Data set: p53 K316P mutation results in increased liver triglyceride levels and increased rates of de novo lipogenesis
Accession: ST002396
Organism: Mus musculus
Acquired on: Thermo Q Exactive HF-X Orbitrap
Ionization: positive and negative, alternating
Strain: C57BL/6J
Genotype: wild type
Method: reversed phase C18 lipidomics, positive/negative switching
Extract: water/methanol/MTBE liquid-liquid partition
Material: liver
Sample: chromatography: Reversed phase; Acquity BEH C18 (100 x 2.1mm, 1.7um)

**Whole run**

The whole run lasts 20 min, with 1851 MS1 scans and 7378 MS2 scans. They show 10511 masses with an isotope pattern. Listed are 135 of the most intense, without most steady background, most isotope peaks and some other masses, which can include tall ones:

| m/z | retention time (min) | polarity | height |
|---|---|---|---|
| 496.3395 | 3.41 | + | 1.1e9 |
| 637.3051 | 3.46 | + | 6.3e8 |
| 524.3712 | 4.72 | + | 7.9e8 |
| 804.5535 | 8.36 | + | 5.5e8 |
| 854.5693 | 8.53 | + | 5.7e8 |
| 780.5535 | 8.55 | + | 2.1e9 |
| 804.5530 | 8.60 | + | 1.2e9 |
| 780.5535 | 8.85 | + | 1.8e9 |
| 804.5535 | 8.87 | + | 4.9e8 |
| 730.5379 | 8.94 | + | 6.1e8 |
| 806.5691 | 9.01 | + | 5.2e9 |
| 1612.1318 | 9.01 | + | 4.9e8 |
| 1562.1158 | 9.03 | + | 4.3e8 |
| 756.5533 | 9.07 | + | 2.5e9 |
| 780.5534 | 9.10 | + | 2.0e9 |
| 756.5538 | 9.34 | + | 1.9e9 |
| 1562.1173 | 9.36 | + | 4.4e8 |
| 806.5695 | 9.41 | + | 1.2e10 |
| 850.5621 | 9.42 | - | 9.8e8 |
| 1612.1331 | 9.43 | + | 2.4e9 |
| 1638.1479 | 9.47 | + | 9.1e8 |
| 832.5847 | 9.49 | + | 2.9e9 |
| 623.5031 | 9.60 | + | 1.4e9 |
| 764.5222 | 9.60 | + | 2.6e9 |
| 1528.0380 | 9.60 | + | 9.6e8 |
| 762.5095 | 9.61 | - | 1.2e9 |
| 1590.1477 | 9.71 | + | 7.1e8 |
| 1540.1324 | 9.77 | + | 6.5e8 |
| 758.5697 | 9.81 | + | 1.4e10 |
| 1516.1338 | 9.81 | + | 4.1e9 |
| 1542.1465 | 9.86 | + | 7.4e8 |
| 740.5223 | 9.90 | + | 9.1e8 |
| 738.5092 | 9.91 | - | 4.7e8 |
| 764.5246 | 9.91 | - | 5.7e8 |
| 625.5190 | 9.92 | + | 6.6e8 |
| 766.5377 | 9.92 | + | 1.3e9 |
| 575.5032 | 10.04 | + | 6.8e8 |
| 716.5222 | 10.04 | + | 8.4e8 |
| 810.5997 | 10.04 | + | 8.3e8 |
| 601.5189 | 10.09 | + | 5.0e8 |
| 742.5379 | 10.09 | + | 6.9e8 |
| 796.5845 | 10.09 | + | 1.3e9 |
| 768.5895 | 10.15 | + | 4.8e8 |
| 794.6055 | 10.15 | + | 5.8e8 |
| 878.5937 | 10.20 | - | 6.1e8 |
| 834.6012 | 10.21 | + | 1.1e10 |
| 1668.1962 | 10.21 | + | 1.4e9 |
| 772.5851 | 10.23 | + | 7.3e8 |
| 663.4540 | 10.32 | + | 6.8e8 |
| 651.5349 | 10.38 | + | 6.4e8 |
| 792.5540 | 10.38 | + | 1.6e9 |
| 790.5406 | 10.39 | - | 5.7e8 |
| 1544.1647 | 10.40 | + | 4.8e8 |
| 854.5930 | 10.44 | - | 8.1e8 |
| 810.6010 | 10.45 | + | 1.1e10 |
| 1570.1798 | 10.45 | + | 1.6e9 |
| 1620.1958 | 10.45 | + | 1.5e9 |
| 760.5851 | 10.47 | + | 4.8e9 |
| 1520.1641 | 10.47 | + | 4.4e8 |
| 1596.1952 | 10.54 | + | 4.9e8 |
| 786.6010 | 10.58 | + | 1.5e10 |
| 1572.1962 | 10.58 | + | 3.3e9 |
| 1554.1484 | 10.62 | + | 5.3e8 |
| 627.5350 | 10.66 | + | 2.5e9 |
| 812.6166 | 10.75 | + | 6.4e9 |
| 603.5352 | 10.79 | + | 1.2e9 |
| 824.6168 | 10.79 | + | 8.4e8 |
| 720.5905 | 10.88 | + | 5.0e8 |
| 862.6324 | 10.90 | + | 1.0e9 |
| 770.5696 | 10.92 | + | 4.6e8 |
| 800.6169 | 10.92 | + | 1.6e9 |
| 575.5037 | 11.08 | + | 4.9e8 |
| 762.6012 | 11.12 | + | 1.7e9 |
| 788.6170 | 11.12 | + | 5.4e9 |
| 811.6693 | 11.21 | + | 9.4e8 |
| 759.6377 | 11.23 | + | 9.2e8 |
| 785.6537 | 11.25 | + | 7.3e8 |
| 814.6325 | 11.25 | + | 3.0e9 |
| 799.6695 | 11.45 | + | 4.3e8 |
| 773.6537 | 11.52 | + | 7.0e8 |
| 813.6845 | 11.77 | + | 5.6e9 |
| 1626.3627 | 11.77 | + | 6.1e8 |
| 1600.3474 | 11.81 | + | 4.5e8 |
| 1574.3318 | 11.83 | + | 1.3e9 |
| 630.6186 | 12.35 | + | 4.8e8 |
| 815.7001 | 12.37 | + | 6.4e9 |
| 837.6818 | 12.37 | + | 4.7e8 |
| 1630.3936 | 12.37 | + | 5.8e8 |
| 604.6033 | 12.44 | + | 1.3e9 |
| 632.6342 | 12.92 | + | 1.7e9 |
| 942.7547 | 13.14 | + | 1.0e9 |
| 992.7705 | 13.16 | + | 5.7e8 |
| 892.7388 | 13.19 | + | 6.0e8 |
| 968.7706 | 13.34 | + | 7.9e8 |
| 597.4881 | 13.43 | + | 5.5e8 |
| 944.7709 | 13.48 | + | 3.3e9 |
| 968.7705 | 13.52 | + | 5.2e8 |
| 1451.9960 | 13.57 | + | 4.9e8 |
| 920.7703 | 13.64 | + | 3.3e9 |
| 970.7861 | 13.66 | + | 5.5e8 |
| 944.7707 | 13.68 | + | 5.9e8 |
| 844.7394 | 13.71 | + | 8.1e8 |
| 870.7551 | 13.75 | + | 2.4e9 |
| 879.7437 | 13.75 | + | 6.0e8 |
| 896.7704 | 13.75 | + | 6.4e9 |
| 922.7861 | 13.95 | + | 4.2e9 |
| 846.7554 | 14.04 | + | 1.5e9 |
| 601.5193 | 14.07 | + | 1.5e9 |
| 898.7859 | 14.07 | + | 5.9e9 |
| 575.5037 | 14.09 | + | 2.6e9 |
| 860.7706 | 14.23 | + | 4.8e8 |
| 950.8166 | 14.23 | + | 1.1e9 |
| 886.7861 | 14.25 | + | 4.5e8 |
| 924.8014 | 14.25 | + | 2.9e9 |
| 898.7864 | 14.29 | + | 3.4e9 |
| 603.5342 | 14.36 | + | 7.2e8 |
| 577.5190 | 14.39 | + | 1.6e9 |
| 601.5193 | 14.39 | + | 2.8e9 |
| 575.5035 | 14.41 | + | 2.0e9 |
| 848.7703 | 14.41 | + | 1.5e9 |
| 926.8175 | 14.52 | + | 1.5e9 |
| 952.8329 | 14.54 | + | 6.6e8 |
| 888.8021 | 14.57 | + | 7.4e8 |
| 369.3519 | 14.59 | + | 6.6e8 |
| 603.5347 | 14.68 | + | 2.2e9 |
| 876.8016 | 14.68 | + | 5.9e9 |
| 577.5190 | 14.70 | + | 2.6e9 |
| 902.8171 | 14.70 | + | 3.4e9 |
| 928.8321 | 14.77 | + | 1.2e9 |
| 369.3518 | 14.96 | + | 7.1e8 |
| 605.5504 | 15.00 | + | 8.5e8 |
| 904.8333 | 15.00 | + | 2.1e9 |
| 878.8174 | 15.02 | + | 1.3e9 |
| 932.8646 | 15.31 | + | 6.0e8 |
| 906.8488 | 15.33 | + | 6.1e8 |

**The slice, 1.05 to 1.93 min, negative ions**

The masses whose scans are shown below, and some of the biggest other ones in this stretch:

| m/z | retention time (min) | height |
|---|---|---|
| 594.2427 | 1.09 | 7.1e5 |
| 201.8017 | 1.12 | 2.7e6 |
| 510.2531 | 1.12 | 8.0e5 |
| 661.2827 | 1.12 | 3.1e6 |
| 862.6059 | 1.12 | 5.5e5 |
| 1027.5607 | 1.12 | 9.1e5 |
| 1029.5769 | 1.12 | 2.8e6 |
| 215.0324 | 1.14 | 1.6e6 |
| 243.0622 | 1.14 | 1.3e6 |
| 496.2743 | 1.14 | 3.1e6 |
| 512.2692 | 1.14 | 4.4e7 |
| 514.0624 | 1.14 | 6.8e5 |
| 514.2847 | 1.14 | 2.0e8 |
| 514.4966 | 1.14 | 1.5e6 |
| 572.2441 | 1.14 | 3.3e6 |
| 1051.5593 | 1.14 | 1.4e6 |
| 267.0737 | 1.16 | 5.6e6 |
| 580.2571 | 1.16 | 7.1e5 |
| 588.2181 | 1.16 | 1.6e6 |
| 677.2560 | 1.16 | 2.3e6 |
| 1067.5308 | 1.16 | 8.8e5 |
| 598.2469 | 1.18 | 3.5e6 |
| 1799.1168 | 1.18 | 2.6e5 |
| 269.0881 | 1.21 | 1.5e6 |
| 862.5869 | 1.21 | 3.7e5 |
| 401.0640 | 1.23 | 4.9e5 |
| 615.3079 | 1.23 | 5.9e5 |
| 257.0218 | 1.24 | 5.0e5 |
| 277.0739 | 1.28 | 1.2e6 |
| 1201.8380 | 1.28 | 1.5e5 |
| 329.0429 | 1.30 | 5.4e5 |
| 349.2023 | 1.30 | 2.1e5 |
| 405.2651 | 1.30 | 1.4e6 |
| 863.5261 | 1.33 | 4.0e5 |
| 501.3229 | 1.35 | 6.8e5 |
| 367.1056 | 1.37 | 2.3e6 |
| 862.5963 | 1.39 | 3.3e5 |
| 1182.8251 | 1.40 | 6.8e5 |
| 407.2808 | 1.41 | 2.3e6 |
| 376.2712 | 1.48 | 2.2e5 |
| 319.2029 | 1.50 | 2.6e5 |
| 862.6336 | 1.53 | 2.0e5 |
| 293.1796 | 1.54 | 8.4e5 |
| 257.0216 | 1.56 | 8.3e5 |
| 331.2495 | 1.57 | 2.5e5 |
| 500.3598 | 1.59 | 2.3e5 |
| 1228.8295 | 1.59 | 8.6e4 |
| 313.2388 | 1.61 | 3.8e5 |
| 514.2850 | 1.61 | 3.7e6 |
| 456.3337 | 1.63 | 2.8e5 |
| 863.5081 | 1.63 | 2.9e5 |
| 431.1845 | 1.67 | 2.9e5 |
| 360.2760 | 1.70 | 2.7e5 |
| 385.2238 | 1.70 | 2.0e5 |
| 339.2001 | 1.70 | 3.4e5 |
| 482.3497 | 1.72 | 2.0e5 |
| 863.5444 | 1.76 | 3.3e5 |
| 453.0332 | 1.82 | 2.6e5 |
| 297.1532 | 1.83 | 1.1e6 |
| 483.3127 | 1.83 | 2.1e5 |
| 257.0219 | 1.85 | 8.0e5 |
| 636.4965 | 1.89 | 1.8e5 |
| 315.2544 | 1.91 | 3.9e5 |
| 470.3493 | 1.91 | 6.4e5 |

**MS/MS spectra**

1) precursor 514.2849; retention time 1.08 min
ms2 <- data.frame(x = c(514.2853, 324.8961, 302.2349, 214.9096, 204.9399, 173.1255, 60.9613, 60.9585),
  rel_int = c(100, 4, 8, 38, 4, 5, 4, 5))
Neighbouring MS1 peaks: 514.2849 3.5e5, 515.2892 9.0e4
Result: Best ion formula, uncertain: C26H44NO7S-. A better scan would help confirm this.

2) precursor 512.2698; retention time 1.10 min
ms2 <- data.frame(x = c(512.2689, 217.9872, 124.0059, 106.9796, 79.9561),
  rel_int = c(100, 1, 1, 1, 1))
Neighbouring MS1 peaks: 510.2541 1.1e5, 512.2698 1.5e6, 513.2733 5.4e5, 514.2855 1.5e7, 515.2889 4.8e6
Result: Likely formula C26H43NO7S ([M-H]-, ion C26H42NO7S-).

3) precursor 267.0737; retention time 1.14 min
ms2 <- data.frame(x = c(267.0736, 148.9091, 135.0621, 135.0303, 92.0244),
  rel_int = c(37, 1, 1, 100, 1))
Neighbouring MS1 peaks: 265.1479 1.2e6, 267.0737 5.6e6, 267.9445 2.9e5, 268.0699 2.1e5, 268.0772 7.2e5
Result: Likely formula C10H12N4O5 ([M-H]-, ion C10H11N4O5-). Estimated probability 0.78.
Ranked candidates for C10H12N4O5 [M-H]-: Inosine, O=c1nc[nH]c2c1ncn2C1OC(CO)C(O)C1O: 0.14 | Allopurinol riboside, OCC1OC(n2ncc3c(O)ncnc32)C(O)C1O: 0.08 | O=c1nc2[nH]ncc2cn1C1OC(CO)C(O)C1O: 0.03 | 2-(6-hydroxypurin-9-yl)oxane-3,4,5-triol, Oc1ncnc2c1ncn2C1OCC(O)C(O)C1O: 0.03 | something else: 0.72

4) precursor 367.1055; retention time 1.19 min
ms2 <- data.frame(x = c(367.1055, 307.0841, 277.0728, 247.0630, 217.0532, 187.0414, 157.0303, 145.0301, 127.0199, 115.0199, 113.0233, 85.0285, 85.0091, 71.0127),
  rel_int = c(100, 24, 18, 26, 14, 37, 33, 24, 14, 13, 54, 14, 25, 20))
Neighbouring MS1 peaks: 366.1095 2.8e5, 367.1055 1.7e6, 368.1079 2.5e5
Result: Precursor loses C2H4O2 to 307.0841. Tentative formulas, best first: C18H15N4O5-, score 0.21.

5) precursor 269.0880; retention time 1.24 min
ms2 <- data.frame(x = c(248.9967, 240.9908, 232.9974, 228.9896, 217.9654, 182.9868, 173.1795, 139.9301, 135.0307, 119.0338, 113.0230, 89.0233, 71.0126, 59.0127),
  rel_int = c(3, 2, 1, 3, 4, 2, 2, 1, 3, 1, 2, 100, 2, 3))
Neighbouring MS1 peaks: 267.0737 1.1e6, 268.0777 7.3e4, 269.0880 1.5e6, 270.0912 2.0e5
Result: Best ion formula, uncertain: C9H17O9-. A better scan would help confirm this.

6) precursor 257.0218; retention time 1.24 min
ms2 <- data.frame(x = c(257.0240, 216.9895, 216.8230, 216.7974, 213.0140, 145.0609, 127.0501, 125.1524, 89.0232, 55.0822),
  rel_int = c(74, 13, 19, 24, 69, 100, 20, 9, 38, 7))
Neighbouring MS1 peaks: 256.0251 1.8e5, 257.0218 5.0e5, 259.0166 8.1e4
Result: Likely nickel adduct ion: NiC6H16N2O3Cl-. A better scan would help confirm this. Estimated probability 0.71.

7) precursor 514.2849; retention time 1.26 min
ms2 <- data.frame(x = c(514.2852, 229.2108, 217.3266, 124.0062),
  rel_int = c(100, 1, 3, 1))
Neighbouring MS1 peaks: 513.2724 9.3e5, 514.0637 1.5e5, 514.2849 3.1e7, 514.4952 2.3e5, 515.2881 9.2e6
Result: Best ion formula, uncertain: C26H44NO7S-. A better scan would help confirm this.

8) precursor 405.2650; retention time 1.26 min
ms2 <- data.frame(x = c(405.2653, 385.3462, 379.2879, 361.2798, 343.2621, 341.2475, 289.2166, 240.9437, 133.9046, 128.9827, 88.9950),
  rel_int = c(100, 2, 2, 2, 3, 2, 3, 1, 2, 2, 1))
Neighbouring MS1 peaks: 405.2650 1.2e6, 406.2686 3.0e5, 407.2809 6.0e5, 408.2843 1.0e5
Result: Ion formula C24H37O5-; adduct and structure open.

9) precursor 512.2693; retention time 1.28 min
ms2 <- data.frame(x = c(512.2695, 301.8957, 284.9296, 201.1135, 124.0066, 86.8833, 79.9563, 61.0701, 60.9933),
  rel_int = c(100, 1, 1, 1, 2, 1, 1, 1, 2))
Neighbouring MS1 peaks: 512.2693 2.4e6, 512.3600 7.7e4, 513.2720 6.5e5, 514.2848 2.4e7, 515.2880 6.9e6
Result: Best ion formula, uncertain: C26H42NO7S-.

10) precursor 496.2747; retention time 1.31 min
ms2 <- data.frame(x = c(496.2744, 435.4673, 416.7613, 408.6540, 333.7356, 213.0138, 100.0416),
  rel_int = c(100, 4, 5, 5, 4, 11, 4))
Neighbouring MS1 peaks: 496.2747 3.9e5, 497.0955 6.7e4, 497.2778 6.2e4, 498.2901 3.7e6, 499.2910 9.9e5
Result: Best ion formula, uncertain: C26H42NO6S-. This ion alone may not settle the call.

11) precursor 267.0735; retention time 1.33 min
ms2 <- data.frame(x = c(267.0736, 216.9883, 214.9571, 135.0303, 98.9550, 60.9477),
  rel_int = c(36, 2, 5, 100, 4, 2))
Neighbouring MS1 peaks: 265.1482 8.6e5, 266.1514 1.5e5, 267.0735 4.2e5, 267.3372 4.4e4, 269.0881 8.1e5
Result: [M-H]- of C10H12N4O5, probably Inosine, O=c1nc[nH]c2c1ncn2C1OC(CO)C(O)C1O. Estimated probability 0.78. Likely class: Purine nucleosides.
Ranked candidates for C10H12N4O5 [M-H]-: Inosine, O=c1nc[nH]c2c1ncn2C1OC(CO)C(O)C1O: 0.78 | Allopurinol riboside, OCC1OC(n2ncc3c(O)ncnc32)C(O)C1O: 0.07 | 2-(hydroxymethyl)-5-(7H-purin-6-yloxy)oxolane-3,4-diol, OCC1OC(Oc2ncnc3nc[nH]c23)C(O)C1O: 0.03 | something else: 0.12

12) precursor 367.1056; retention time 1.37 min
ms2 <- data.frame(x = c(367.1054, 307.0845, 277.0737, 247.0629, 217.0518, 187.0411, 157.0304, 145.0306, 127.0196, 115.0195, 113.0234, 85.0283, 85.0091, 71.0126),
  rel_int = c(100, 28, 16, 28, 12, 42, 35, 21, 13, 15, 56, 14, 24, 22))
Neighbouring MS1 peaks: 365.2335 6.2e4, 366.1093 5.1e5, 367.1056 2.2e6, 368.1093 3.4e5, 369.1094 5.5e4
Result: Precursor loses C2H4O2 to 307.0845. Tentative formulas, best first: C18H15N4O5-, score 0.14.

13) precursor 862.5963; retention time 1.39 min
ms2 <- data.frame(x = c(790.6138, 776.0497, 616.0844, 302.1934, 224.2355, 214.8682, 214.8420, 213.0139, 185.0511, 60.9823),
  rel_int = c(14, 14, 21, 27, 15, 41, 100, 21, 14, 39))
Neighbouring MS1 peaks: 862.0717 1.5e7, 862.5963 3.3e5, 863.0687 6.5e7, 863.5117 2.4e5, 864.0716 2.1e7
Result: Best ion formula, uncertain: C49H85NO9P-. A better scan would help confirm this. Much of the strong signal is not assigned to this ion. The spectrum may be mixed.

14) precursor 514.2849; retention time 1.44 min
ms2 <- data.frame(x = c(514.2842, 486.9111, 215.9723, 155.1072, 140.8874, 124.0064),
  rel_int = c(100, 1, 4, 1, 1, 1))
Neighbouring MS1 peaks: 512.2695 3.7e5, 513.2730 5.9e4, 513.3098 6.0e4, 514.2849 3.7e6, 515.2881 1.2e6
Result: Best ion formula, uncertain: C26H44NO7S-. A better scan would help confirm this.

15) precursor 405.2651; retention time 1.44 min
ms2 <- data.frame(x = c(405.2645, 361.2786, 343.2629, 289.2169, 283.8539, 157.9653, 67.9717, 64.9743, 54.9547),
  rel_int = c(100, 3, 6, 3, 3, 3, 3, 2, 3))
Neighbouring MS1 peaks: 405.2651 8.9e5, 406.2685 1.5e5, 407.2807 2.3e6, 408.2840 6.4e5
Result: Ion formula C24H37O5-; adduct and structure open.

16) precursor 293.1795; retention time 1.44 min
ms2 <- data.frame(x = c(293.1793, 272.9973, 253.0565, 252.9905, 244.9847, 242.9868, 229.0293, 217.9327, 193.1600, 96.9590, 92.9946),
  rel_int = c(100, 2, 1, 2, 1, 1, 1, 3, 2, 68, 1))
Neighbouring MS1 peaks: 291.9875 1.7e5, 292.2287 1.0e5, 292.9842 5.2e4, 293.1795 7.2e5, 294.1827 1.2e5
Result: Likely formula C14H30O4S ([M-H]-, ion C14H29O4S-).

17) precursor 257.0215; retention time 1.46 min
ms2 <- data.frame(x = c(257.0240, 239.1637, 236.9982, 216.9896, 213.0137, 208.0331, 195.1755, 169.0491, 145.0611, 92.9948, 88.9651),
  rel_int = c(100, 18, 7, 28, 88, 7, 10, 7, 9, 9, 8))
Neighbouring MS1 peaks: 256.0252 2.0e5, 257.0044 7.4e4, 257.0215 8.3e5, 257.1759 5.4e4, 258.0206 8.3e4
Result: Likely nickel adduct ion: NiC6H16N2O3Cl-. A better scan would help confirm this. Estimated probability 0.71.

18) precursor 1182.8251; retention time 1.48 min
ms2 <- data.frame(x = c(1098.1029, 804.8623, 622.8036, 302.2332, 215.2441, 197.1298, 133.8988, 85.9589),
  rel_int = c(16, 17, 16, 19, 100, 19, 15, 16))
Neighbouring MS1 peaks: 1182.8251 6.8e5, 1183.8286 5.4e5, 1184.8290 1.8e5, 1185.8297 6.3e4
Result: Best ion formula, uncertain: C62H108N11O11-. This ion alone may not settle the call. Much of the strong signal is not assigned to this ion.

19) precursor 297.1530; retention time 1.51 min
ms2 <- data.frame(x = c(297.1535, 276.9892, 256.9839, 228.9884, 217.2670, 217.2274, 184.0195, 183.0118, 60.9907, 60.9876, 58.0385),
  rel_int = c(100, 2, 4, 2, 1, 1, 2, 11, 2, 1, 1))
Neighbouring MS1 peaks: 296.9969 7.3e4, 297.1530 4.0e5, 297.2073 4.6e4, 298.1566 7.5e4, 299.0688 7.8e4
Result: Best ion formula, uncertain: C16H25O3S-. A better scan would help confirm this.

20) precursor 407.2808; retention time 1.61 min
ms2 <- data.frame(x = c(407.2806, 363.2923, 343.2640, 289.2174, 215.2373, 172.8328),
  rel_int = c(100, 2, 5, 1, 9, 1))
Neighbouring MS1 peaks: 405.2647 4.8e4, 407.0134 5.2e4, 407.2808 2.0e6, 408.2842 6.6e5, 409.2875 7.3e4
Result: Precursor loses CO2 to 363.2923. Ion formula C24H39O5-; adduct and structure open.

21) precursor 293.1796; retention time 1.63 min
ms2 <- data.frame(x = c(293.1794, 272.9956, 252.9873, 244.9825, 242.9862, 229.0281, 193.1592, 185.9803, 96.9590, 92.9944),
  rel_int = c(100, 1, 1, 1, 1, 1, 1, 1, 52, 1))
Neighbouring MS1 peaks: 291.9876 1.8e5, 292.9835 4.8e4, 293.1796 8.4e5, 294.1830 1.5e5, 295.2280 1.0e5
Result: Likely formula C14H30O4S ([M-H]-, ion C14H29O4S-).

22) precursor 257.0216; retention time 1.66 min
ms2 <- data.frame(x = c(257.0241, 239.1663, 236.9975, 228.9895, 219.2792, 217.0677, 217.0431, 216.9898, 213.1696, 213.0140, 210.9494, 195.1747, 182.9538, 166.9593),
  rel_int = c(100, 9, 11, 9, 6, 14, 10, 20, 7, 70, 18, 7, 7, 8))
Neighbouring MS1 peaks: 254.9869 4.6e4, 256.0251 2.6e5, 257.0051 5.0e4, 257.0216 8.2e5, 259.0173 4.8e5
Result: Likely nickel adduct ion: NiC6H16N2O3Cl-. A better scan would help confirm this. Estimated probability 0.71.

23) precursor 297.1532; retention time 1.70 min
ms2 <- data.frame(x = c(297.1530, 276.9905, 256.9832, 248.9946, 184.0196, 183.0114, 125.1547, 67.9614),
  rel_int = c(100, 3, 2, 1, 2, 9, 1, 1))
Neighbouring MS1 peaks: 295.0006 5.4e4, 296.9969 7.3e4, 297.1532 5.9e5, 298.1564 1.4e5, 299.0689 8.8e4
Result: Best ion formula, uncertain: C16H25O3S-. A better scan would help confirm this.

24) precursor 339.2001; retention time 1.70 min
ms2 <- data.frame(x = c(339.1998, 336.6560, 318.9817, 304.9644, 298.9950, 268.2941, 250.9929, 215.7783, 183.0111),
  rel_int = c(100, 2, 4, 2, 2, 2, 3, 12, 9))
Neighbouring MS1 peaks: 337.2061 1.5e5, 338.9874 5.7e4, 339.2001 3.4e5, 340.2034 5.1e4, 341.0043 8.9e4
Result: Best ion formula, uncertain: C19H31O3S-. A better scan would help confirm this.

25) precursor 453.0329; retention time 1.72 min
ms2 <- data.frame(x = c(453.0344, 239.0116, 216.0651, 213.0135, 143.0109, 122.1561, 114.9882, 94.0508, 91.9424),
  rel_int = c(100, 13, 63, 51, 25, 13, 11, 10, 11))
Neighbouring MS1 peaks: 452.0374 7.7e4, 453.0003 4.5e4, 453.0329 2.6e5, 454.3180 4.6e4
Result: No confident match or formula.

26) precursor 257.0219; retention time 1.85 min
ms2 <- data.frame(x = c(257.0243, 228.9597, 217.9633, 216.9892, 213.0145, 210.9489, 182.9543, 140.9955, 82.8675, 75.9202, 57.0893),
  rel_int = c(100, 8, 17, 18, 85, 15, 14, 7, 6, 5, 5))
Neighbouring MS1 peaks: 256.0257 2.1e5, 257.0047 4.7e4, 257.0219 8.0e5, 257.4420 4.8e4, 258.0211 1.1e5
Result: Likely nickel adduct ion: NiC6H16N2O3Cl-. Estimated probability 0.73.

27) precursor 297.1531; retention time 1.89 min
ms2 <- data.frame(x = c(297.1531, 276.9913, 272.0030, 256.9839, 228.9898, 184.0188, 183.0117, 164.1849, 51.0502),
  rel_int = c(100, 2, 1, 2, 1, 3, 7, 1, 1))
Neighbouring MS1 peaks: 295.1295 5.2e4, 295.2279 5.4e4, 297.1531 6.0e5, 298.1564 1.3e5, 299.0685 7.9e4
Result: Best ion formula, uncertain: C16H25O3S-. A better scan would help confirm this.

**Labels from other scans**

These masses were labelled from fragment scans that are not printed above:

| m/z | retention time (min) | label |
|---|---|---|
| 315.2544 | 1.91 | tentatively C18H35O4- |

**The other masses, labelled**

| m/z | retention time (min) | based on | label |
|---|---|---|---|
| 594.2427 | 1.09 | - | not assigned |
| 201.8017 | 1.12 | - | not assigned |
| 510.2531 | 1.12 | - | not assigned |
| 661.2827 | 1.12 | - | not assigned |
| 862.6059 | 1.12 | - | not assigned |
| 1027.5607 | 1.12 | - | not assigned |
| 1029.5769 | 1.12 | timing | probably [2M-H]- of the molecule that gives 514.2847 (tentatively C26H45NO7S) |
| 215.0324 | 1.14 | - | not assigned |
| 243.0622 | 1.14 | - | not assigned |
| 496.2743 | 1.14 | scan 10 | tentatively C26H42NO6S- |
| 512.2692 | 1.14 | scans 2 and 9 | probably C26H43NO7S [M-H]- |
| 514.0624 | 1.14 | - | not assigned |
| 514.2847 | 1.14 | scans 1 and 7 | tentatively C26H44NO7S-, which with 1029.5769 and 1051.5593 fits [M-H]- of C26H45NO7S |
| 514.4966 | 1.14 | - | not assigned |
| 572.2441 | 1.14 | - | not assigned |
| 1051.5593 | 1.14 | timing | probably [2M+Na-2H]- of the molecule that gives 514.2847 (tentatively C26H45NO7S) |
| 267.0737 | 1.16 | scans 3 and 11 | likely Inosine, C10H12N4O5 [M-H]- |
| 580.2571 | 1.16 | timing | probably [M-H+HCOONa]- of the molecule that gives 512.2692 (C26H43NO7S) |
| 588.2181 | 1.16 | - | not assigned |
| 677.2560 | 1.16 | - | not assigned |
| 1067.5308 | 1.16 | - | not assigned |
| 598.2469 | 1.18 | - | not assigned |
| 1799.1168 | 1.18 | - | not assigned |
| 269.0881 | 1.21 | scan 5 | tentatively C9H17O9- |
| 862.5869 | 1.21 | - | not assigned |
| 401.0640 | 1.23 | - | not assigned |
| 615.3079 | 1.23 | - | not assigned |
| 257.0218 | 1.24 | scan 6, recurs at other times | probably a nickel adduct ion (perhaps background, or a peak's tail) |
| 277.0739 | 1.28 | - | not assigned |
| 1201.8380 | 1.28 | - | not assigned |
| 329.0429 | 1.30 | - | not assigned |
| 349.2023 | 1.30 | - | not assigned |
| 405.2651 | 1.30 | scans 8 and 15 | probably C24H37O5- |
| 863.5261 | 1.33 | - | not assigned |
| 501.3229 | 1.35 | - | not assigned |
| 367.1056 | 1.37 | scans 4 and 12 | not assigned |
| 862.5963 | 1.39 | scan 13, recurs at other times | tentatively C49H85NO9P- (the spectrum may be mixed) (perhaps background, or a peak's tail) |
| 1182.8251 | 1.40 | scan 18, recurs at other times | tentatively C62H108N11O11- (the spectrum may be mixed) (perhaps background, or a peak's tail) |
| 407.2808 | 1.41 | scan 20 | probably C24H39O5- |
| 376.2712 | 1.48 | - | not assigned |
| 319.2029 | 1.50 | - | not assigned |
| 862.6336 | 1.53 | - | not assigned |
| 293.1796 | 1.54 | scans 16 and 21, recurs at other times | probably C14H30O4S [M-H]- (perhaps background, or a peak's tail) |
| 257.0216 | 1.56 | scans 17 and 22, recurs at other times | probably a nickel adduct ion (perhaps background, or a peak's tail) |
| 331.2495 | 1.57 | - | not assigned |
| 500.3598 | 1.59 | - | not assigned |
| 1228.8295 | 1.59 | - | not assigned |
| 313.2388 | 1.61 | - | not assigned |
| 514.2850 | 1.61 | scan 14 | tentatively C26H44NO7S- |
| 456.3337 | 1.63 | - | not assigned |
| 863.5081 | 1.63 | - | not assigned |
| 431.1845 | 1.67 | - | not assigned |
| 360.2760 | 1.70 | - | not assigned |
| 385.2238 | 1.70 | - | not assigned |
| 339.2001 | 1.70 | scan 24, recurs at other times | tentatively C19H31O3S- (perhaps background, or a peak's tail) |
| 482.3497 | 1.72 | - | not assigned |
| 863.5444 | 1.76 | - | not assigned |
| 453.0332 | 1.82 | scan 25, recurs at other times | not assigned (perhaps background, or a peak's tail) |
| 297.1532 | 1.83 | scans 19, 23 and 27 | tentatively C16H25O3S- |
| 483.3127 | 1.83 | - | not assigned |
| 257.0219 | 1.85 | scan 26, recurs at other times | probably a nickel adduct ion (perhaps background, or a peak's tail) |
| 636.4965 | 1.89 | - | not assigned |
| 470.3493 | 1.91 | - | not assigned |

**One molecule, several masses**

- At 1.14 min, 2 masses probably come from one molecule, C26H43NO7S: 512.2692 [M-H]- and 580.2571 [M-H+HCOONa]-.
- At 1.14 min, 3 masses probably come from one molecule, C26H45NO7S: 514.2847 [M-H]-, 1029.5769 [2M-H]- and 1051.5593 [2M+Na-2H]-.